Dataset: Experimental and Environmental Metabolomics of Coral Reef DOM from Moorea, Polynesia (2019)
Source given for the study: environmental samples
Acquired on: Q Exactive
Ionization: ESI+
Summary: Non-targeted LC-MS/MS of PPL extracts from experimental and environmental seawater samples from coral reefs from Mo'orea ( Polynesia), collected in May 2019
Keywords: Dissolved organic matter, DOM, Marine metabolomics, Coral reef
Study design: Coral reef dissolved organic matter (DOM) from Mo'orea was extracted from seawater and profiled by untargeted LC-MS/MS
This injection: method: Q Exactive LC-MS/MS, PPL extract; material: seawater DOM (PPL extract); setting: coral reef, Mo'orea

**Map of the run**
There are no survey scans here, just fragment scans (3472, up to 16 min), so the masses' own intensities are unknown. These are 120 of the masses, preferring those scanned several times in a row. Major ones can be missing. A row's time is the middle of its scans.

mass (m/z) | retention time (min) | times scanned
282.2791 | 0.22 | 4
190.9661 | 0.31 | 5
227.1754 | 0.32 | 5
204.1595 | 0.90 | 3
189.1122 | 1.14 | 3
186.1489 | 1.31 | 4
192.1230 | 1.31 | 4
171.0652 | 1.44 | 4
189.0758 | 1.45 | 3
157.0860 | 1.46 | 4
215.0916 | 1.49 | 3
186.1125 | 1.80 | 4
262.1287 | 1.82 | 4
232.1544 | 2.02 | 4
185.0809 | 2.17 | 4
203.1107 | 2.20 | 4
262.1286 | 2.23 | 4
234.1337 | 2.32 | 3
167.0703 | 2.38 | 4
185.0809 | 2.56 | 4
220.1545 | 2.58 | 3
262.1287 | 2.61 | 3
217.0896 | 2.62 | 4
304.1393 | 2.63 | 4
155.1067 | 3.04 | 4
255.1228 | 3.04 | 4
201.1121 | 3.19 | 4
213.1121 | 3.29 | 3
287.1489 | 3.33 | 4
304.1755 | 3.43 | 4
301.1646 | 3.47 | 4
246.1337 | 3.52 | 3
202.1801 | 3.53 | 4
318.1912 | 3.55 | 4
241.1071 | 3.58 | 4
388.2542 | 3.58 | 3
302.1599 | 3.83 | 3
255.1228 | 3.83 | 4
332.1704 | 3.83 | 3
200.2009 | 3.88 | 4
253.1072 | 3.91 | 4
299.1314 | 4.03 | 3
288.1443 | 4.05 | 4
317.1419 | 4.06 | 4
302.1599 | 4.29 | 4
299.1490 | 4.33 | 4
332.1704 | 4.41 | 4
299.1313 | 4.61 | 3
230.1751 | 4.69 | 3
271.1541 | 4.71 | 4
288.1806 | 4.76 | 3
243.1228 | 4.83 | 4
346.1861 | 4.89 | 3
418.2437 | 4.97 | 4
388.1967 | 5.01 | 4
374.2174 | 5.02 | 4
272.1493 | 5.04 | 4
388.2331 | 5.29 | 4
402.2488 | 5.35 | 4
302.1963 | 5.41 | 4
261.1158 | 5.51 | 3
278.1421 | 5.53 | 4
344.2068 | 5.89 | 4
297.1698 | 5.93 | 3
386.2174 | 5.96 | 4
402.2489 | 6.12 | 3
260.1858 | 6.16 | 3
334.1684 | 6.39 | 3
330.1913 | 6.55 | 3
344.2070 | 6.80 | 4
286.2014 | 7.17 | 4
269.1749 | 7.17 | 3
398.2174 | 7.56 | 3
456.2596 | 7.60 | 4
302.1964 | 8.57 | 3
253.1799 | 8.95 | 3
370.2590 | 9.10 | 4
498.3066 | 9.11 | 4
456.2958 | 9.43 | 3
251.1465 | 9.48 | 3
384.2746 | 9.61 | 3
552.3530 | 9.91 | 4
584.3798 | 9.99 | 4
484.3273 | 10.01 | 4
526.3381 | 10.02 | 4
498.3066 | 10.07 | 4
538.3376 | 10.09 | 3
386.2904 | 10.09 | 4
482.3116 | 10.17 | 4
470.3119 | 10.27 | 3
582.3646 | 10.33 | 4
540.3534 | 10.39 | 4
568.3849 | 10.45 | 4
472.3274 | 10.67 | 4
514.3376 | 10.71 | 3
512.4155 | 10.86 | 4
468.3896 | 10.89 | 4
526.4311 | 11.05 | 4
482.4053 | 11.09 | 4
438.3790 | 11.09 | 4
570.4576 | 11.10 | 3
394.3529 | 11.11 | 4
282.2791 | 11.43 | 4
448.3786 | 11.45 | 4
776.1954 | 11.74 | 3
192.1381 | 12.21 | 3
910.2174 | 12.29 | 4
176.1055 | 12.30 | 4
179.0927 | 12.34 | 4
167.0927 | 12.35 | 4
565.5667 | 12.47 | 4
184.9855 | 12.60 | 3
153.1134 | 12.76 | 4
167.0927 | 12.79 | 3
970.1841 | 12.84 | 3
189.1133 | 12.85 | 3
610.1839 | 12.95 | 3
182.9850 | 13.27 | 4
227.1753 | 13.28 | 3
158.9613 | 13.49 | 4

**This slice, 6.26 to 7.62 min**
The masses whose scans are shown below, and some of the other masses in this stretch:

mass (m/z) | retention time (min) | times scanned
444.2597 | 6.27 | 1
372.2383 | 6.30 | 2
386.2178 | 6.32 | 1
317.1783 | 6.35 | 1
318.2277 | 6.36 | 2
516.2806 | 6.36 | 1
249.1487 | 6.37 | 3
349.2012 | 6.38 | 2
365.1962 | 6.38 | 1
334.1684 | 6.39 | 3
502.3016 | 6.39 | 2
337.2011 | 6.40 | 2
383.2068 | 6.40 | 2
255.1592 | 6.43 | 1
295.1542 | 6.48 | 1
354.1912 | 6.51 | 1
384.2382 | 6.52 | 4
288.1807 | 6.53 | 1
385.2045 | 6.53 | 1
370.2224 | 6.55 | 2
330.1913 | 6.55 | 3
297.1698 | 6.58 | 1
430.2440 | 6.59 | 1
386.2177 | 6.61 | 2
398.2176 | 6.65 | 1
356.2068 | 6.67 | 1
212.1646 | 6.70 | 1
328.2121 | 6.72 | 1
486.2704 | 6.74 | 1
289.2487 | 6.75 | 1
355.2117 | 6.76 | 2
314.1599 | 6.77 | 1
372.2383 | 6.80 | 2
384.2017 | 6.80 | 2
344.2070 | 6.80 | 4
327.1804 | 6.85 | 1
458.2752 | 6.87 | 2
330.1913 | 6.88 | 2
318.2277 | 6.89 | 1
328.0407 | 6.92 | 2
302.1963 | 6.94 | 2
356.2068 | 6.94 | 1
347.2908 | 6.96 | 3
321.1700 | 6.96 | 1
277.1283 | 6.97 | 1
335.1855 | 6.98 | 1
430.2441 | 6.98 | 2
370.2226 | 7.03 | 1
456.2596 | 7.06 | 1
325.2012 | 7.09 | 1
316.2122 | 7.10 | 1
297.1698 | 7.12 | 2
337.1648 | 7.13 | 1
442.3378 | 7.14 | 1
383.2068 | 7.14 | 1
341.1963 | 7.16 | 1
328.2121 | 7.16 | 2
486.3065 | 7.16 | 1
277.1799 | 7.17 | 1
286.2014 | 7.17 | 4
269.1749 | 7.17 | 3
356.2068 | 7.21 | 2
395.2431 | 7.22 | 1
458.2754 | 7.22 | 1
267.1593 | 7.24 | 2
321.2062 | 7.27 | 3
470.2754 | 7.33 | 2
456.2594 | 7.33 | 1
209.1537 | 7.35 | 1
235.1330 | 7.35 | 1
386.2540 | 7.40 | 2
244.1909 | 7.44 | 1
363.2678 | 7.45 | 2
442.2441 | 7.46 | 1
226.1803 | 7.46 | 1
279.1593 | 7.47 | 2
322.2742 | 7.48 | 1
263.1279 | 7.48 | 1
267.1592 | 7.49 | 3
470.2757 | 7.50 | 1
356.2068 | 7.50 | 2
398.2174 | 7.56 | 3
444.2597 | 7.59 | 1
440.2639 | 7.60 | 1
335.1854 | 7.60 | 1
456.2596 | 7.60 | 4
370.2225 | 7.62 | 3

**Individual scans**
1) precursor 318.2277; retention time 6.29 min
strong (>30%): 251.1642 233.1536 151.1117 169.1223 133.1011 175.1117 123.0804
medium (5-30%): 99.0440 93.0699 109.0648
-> Ion C16H32NO5+, likely [M+NH4]+ of C16H28O5; structure open.
Peak assignments: 251.1642 C15H23O3+; 233.1536 C15H21O2+; 169.1223 C10H17O2+; 151.1117 C10H15O+; 109.0648 C7H9O+; 99.0440 C5H7O2+; 93.0699 C7H9+

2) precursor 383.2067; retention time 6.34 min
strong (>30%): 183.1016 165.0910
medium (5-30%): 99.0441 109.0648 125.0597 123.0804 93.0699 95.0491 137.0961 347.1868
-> Tentative composition C20H31O7+.
Peak assignments: 109.0648 C7H9O+; 99.0441 C5H7O2+; 95.0491 C6H7O+; 93.0699 C7H9+

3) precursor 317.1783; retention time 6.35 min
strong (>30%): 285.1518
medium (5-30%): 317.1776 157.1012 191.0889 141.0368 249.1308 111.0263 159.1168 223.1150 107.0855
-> Mass differences fit CH4O to 285.1518. By mass alone: 159.1168 C12H15+, 157.1012 C12H13+, 107.0855 C8H11+. Formula candidates: C16H29O4S+ 0.43. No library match.

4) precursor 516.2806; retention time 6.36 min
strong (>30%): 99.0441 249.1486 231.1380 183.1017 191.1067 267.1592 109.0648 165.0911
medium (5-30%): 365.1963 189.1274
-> Tentative composition C25H42NO10+.
Peak assignments: 365.1963 C20H29O6+; 267.1592 C15H23O4+; 249.1486 C15H21O3+; 231.1380 C15H19O2+; 191.1067 C12H15O2+; 189.1274 C13H17O+; 109.0648 C7H9O+; 99.0441 C5H7O2+

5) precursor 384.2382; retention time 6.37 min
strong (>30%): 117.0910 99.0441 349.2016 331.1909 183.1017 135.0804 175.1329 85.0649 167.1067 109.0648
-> Ion C20H34NO6+, likely [M+NH4]+ of C20H30O6; structure open.
Peak assignments: 349.2016 C20H29O5+ (H2O + NH3 lost); 331.1909 C20H27O4+ (2 H2O + NH3 lost); 175.1329 C9H19O3+; 117.0910 C6H13O2+; 109.0648 C7H9O+; 99.0441 C5H7O2+; 85.0649 C5H9O+

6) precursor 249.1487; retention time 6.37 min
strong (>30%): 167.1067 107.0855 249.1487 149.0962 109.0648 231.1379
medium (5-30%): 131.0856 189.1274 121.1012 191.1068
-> The ion is C15H21O3+.
Peak assignments: 249.1487 C15H21O3+ precursor; 231.1379 C15H19O2+ (H2O lost); 191.1068 C12H15O2+ (C3H6O lost); 189.1274 C13H17O+ (C2H4O2 lost); 131.0856 C10H11+; 109.0648 C7H9O+; 107.0855 C8H11+

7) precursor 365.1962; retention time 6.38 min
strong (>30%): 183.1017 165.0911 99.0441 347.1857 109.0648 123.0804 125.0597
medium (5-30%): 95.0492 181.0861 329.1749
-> The ion is C20H29O6+.
Peak assignments: 347.1857 C20H27O5+ (H2O lost); 329.1749 C20H25O4+ (2 H2O lost); 181.0861 C10H13O3+; 109.0648 C7H9O+; 99.0441 C5H7O2+; 95.0492 C6H7O+

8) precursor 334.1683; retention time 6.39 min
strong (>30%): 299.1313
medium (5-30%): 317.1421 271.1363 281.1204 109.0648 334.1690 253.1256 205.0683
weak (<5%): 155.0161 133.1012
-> Ion C15H28NO5S+, likely [M+NH4]+ of C15H24O5S; structure open.
Peak assignments: 334.1690 C15H28NO5S+ precursor; 317.1421 C15H25O5S+ (NH3 lost); 299.1313 C15H23O4S+ (H2O + NH3 lost); 281.1204 C15H21O3S+ (2 H2O + NH3 lost); 271.1363 C14H23O3S+ (CH5NO2 lost); 253.1256 C14H21O2S+; 205.0683 C12H13OS+; 155.0161 C7H7O2S+; 109.0648 C7H9O+

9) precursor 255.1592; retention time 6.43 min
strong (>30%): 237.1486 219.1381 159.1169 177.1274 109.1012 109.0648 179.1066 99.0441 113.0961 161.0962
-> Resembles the [M+H]+ spectrum of 7-methylidene-10-oxo-4-propan-2-ylundec-5-enoic acid (C=C(C=CC(CCC(=O)O)C(C)C)CCC(C)=O, m/z 253.1798); the precursor differs by +O -CH2. Likely C14H22O4, observed as [M+H]+. The link is tentative.
Peak assignments: 237.1486 C14H21O3+ (H2O lost); 219.1381 C14H19O2+ (2 H2O lost); 179.1066 C11H15O2+ (C3H8O2 lost); 177.1274 C12H17O+ (C2H6O3 lost); 161.0962 C11H13O+; 159.1169 C12H15+; 109.1012 C8H13+; 109.0648 C7H9O+; 99.0441 C5H7O2+

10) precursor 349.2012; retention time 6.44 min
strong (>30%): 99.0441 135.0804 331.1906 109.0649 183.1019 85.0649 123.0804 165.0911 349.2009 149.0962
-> The ion is C20H29O5+.
Peak assignments: 349.2009 C20H29O5+ precursor; 331.1906 C20H27O4+ (H2O lost); 109.0649 C7H9O+; 99.0441 C5H7O2+; 85.0649 C5H9O+

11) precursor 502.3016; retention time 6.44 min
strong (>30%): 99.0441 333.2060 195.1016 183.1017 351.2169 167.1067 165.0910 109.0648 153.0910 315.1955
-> By mass alone: 109.0648 C7H9O+, 99.0441 C5H7O2+. No formula scored well. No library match.

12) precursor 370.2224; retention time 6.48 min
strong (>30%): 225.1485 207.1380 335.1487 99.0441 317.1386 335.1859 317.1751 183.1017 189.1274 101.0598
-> Ion C19H32NO6+, likely [M+NH4]+ of C19H28O6; structure open.
Peak assignments: 335.1859 C19H27O5+ (H2O + NH3 lost); 317.1751 C19H25O4+ (2 H2O + NH3 lost); 225.1485 C13H21O3+; 207.1380 C13H19O2+; 189.1274 C13H17O+; 101.0598 C5H9O2+; 99.0441 C5H7O2+

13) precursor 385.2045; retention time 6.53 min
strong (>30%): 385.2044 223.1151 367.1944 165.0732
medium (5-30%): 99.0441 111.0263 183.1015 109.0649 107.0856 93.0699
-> The ion is best explained as C20H33O5S+.
Peak assignments: 385.2044 C20H33O5S+ precursor; 367.1944 C20H31O4S+ (H2O lost); 223.1151 C13H19OS+; 165.0732 C10H13S+; 111.0263 C6H7S+; 109.0649 C7H9O+; 107.0856 C8H11+; 99.0441 C5H7O2+; 93.0699 C7H9+

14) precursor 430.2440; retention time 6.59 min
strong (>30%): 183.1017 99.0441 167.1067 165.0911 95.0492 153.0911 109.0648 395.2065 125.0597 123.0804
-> Ion C21H36NO8+, likely [M+NH4]+ of C21H32O8; structure open.
Peak assignments: 395.2065 C21H31O7+ (H2O + NH3 lost); 109.0648 C7H9O+; 99.0441 C5H7O2+; 95.0492 C6H7O+

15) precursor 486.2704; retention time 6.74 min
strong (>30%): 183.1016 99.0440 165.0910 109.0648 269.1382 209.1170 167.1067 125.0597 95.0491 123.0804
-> Tentative composition C24H40NO9+.
Peak assignments: 269.1382 C14H21O5+; 209.1170 C12H17O3+; 109.0648 C7H9O+; 99.0440 C5H7O2+; 95.0491 C6H7O+

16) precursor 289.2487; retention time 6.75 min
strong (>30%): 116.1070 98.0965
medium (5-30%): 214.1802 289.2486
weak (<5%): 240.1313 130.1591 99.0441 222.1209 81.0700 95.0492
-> Ion C15H33N2O3+, likely [M+H]+ of C15H32N2O3; structure open.
Peak assignments: 289.2486 C15H33N2O3+ precursor; 214.1802 C12H24NO2+ (C3H9NO lost); 116.1070 C6H14NO+; 98.0965 C6H12N+

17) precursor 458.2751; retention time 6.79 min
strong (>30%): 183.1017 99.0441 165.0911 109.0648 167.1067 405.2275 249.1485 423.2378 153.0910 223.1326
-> Ion C23H40NO8+, likely [M+NH4]+ of C23H36O8; structure open.
Peak assignments: 423.2378 C23H35O7+ (H2O + NH3 lost); 405.2275 C23H33O6+ (2 H2O + NH3 lost); 249.1485 C15H21O3+; 223.1326 C13H19O3+; 109.0648 C7H9O+; 99.0441 C5H7O2+

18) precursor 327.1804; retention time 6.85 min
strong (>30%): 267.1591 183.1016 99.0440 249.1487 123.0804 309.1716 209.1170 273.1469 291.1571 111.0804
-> The ion is C17H27O6+.
Peak assignments: 267.1591 C15H23O4+ (C2H4O2 lost); 249.1487 C15H21O3+ (C2H6O3 lost); 209.1170 C12H17O3+; 111.0804 C7H11O+; 99.0440 C5H7O2+

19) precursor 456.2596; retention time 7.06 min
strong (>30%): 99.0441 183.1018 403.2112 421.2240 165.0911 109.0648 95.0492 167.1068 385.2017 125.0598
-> Ion C23H38NO8+, likely [M+NH4]+ of C23H34O8; structure open.
Peak assignments: 403.2112 C23H31O6+ (2 H2O + NH3 lost); 385.2017 C23H29O5+; 109.0648 C7H9O+; 99.0441 C5H7O2+; 95.0492 C6H7O+

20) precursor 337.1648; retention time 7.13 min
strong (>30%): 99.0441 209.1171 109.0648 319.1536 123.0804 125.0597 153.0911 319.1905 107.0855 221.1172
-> The ion is C18H25O6+. A better scan would help confirm this.
Peak assignments: 319.1536 C18H23O5+ (H2O lost); 221.1172 C13H17O3+; 209.1171 C12H17O3+; 109.0648 C7H9O+; 107.0855 C8H11+; 99.0441 C5H7O2+

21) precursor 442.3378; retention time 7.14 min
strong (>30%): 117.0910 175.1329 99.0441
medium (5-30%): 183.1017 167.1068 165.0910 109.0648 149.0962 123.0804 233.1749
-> Likely PPG (7), CC(O)COC(C)COC(C)COC(C)COC(C)COC(C)COC(C)CO or a close isomer (C21H44O8, [M+NH4]+). Class: Organooxygen compounds.
Candidates for C21H44O8 [M+NH4]+, with the chance of each: PPG (7), CC(O)COC(C)COC(C)COC(C)COC(C)COC(C)COC(C)CO, p=0.22; not listed, p=0.78
Peak assignments: 233.1749 C12H25O4+; 175.1329 C9H19O3+; 117.0910 C6H13O2+; 109.0648 C7H9O+; 99.0441 C5H7O2+

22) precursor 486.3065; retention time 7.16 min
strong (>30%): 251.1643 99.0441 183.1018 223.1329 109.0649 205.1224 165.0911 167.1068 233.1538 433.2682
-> Tentative composition C25H44NO8+.
Peak assignments: 251.1643 C15H23O3+; 233.1538 C15H21O2+; 223.1329 C13H19O3+; 205.1224 C13H17O2+; 109.0649 C7H9O+; 99.0441 C5H7O2+

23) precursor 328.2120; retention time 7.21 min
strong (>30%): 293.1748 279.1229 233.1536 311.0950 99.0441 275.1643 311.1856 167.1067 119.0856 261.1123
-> The ion is C17H30NO5+. A better scan would help confirm this.
Peak assignments: 311.1856 C17H27O5+ (NH3 lost); 293.1748 C17H25O4+ (H2O + NH3 lost); 275.1643 C17H23O3+ (2 H2O + NH3 lost); 233.1536 C15H21O2+; 119.0856 C9H11+; 99.0441 C5H7O2+

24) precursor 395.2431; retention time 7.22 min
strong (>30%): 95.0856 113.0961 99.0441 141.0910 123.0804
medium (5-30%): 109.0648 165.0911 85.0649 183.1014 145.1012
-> Ion C22H35O6+, likely [M+H]+ of C22H34O6; structure open.
Candidates for C22H34O6 [M+H]+, with the chance of each: 9-deoxyforskolin, C=CC1(C)CC(=O)C2C(C)(O1)C(OC(C)=O)C(O)C1C(C)(C)CCC(O)C12C, p=0.20; not listed, p=0.80
Peak assignments: 141.0910 C8H13O2+; 113.0961 C7H13O+; 109.0648 C7H9O+; 99.0441 C5H7O2+; 95.0856 C7H11+; 85.0649 C5H9O+

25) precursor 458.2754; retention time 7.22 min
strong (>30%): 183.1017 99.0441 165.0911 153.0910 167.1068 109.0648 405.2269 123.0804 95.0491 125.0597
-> Ion C23H40NO8+, likely [M+NH4]+ of C23H36O8; structure open.
Peak assignments: 405.2269 C23H33O6+ (2 H2O + NH3 lost); 109.0648 C7H9O+; 99.0441 C5H7O2+; 95.0491 C6H7O+

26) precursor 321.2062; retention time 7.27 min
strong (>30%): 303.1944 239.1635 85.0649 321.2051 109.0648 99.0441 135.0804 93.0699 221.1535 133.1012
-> The ion is C19H29O4+.
Peak assignments: 321.2051 C19H29O4+ precursor; 239.1635 C14H23O3+ (C5H6O lost); 221.1535 C14H21O2+; 109.0648 C7H9O+; 99.0441 C5H7O2+; 93.0699 C7H9+; 85.0649 C5H9O+

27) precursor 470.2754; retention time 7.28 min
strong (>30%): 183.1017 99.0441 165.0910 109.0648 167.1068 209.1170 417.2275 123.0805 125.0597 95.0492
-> Ion C24H40NO8+, likely [M+NH4]+ of C24H36O8; structure open.
Peak assignments: 417.2275 C24H33O6+ (2 H2O + NH3 lost); 209.1170 C12H17O3+; 109.0648 C7H9O+; 99.0441 C5H7O2+; 95.0492 C6H7O+

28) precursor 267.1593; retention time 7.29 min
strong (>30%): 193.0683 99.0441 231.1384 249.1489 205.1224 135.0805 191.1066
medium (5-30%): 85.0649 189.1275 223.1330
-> The ion is C15H23O4+.
Peak assignments: 249.1489 C15H21O3+ (H2O lost); 231.1384 C15H19O2+ (2 H2O lost); 223.1330 C13H19O3+ (C2H4O lost); 205.1224 C13H17O2+ (C2H6O2 lost); 191.1066 C12H15O2+ (C3H8O2 lost); 189.1275 C13H17O+ (C2H6O3 lost); 99.0441 C5H7O2+; 85.0649 C5H9O+

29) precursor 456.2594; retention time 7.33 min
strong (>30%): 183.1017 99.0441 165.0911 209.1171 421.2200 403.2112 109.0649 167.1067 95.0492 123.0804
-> Ion C23H38NO8+, likely [M+NH4]+ of C23H34O8; structure open.
Peak assignments: 403.2112 C23H31O6+ (2 H2O + NH3 lost); 209.1171 C12H17O3+; 109.0649 C7H9O+; 99.0441 C5H7O2+; 95.0492 C6H7O+

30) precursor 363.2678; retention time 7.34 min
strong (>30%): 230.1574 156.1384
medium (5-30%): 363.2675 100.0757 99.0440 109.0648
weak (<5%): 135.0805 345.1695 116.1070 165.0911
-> By mass alone: 156.1384 C9H18NO+, 109.0648 C7H9O+, 100.0757 C5H10NO+, 99.0440 C5H7O2+. No formula scored well. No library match.

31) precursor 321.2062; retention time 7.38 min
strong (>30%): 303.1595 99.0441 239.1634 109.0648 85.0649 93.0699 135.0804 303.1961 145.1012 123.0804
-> The ion is C19H29O4+.
Peak assignments: 303.1961 C19H27O3+ (H2O lost); 239.1634 C14H23O3+ (C5H6O lost); 109.0648 C7H9O+; 99.0441 C5H7O2+; 93.0699 C7H9+; 85.0649 C5H9O+

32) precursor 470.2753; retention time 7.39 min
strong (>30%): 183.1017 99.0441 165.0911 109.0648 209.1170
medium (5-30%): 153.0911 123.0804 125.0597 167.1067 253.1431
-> Ion C24H40NO8+, likely [M+NH4]+ of C24H36O8; structure open.
Peak assignments: 253.1431 C14H21O4+; 209.1170 C12H17O3+; 109.0648 C7H9O+; 99.0441 C5H7O2+

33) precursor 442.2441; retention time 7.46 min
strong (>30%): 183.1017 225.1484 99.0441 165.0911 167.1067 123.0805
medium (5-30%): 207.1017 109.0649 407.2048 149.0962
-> Tentative composition C22H36NO8+.
Peak assignments: 225.1484 C13H21O3+; 207.1017 C12H15O3+; 109.0649 C7H9O+; 99.0441 C5H7O2+

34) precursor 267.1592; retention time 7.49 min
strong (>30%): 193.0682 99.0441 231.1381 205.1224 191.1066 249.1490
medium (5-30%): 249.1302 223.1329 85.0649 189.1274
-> The ion is C15H23O4+.
Peak assignments: 249.1490 C15H21O3+ (H2O lost); 231.1381 C15H19O2+ (2 H2O lost); 223.1329 C13H19O3+ (C2H4O lost); 205.1224 C13H17O2+ (C2H6O2 lost); 191.1066 C12H15O2+ (C3H8O2 lost); 189.1274 C13H17O+ (C2H6O3 lost); 99.0441 C5H7O2+; 85.0649 C5H9O+

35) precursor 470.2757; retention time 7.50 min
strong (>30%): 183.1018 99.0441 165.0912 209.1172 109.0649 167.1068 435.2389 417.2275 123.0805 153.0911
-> Ion C24H40NO8+, likely [M+NH4]+ of C24H36O8; structure open.
Peak assignments: 435.2389 C24H35O7+ (H2O + NH3 lost); 417.2275 C24H33O6+ (2 H2O + NH3 lost); 209.1172 C12H17O3+; 109.0649 C7H9O+; 99.0441 C5H7O2+

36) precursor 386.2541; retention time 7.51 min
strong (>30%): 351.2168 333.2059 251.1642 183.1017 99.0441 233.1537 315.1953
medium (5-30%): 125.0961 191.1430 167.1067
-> Ion C20H36NO6+, likely [M+NH4]+ of C20H32O6; structure open.
Peak assignments: 351.2168 C20H31O5+ (H2O + NH3 lost); 333.2059 C20H29O4+ (2 H2O + NH3 lost); 315.1953 C20H27O3+; 251.1642 C15H23O3+; 191.1430 C13H19O+; 99.0441 C5H7O2+

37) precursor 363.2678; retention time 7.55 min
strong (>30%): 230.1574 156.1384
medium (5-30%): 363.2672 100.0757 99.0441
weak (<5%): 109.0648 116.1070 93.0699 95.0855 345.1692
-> By mass alone: 156.1384 C9H18NO+, 100.0757 C5H10NO+, 99.0441 C5H7O2+. No formula scored well. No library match.

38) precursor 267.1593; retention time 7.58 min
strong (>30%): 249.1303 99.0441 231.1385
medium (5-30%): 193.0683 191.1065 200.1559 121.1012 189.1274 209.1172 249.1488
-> The ion is C15H23O4+.
Peak assignments: 249.1488 C15H21O3+ (H2O lost); 231.1385 C15H19O2+ (2 H2O lost); 209.1172 C12H17O3+ (C3H6O lost); 191.1065 C12H15O2+ (C3H8O2 lost); 189.1274 C13H17O+ (C2H6O3 lost); 99.0441 C5H7O2+

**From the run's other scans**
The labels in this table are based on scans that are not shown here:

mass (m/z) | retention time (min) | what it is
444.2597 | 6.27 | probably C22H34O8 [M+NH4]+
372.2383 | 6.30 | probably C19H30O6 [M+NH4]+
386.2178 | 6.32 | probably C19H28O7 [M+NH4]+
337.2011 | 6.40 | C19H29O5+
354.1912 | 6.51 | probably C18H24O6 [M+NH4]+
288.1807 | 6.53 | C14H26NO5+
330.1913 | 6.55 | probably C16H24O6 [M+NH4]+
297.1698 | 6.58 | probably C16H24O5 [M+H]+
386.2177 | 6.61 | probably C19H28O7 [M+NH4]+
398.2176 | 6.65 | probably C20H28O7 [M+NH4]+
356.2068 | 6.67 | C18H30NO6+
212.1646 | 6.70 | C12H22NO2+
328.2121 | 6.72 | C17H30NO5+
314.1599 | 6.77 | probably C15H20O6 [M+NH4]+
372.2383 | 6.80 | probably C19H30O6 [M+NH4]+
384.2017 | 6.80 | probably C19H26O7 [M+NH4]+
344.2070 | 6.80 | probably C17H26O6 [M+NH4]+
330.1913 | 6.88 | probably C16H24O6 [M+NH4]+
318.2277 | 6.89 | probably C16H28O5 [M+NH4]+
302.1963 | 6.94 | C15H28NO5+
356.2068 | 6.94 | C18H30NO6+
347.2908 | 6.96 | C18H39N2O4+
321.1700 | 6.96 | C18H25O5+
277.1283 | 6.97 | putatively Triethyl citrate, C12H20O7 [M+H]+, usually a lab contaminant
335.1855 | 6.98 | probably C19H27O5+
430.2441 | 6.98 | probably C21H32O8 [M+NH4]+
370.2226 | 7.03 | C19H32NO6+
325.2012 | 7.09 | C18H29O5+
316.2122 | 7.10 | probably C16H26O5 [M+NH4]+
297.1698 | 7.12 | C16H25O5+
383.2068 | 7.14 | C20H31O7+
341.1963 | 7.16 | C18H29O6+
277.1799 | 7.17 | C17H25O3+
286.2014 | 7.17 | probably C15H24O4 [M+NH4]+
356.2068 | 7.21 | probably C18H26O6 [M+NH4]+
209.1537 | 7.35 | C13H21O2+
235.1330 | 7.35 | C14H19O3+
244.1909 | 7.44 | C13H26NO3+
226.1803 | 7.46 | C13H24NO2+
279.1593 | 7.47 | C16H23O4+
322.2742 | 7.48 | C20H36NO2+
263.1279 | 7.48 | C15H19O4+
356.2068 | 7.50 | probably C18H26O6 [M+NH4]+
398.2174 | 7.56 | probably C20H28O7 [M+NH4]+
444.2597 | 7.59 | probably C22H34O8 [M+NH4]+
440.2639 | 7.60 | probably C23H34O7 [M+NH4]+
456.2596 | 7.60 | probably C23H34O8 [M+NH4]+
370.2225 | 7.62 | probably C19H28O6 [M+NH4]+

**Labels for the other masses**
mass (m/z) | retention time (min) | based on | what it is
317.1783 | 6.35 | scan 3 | not assigned
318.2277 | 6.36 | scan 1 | probably C16H28O5 [M+NH4]+
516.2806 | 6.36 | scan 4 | tentatively C25H42NO10+
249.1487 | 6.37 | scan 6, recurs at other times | C15H21O3+ (perhaps background, or a peak's tail)
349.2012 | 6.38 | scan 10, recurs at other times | C20H29O5+ (perhaps background, or a peak's tail)
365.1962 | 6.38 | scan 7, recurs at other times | C20H29O6+ (perhaps background, or a peak's tail)
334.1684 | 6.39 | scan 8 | probably C15H24O5S [M+NH4]+
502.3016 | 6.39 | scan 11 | not assigned
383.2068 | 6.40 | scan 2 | tentatively C20H31O7+
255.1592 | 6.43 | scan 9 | probably C14H22O4 [M+H]+
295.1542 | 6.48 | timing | probably [M+H-H2O]+ of the molecule that gives 330.1913 (C16H24O6)
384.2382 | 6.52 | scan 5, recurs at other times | probably C20H30O6 [M+NH4]+ (perhaps background, or a peak's tail)
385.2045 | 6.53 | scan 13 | C20H33O5S+
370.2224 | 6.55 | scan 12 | probably C19H28O6 [M+NH4]+
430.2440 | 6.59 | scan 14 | probably C21H32O8 [M+NH4]+
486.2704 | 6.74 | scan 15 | tentatively C24H40NO9+
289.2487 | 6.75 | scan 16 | probably C15H32N2O3 [M+H]+
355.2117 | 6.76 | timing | probably [M+H]+ of the molecule that gives 372.2383 (C19H30O6)
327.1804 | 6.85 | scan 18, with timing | probably [M+H]+ of the molecule that gives 344.2070 (C17H26O6)
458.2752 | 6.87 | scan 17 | probably C23H36O8 [M+NH4]+
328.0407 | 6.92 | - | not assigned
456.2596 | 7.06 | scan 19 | probably C23H34O8 [M+NH4]+
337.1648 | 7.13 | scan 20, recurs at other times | probably C18H25O6+ (perhaps background, or a peak's tail)
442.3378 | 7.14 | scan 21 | likely PPG (7) or an isomer, C21H44O8 [M+NH4]+, usually a lab contaminant
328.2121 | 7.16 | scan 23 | probably C17H30NO5+
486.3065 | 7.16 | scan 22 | tentatively C25H44NO8+
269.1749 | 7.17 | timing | probably [M+H]+ of the molecule that gives 286.2014 (C15H24O4)
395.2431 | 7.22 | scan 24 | probably C22H34O6 [M+H]+
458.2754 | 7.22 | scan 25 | probably C23H36O8 [M+NH4]+
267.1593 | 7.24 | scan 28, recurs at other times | C15H23O4+ (perhaps background, or a peak's tail)
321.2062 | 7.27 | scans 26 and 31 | C19H29O4+
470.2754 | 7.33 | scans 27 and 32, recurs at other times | probably C24H36O8 [M+NH4]+ (perhaps background, or a peak's tail)
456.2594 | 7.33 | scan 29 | probably C23H34O8 [M+NH4]+
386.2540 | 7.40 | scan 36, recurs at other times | probably C20H32O6 [M+NH4]+ (perhaps background, or a peak's tail)
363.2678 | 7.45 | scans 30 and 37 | not assigned
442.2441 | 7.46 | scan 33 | tentatively C22H36NO8+
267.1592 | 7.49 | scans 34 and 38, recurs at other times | C15H23O4+ (perhaps background, or a peak's tail)
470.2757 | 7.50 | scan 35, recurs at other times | probably C24H36O8 [M+NH4]+ (perhaps background, or a peak's tail)
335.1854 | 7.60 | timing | probably [M+H-H2O]+ of the molecule that gives 370.2225 (C19H28O6)

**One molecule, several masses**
- At 6.55 min, 2 masses probably come from one molecule, C16H24O6: 330.1913 [M+NH4]+ and 295.1542 [M+H-H2O]+.
- At 6.80 min, 2 masses probably come from one molecule, C19H30O6: 372.2383 [M+NH4]+ and 355.2117 [M+H]+.
- At 6.80 min, 2 masses probably come from one molecule, C17H26O6: 344.2070 [M+NH4]+ and 327.1804 [M+H]+.
- At 7.17 min, 2 masses probably come from one molecule, C15H24O4: 286.2014 [M+NH4]+ and 269.1749 [M+H]+.
- At 7.62 min, 2 masses probably come from one molecule, C19H28O6: 370.2225 [M+NH4]+ and 335.1854 [M+H-H2O]+.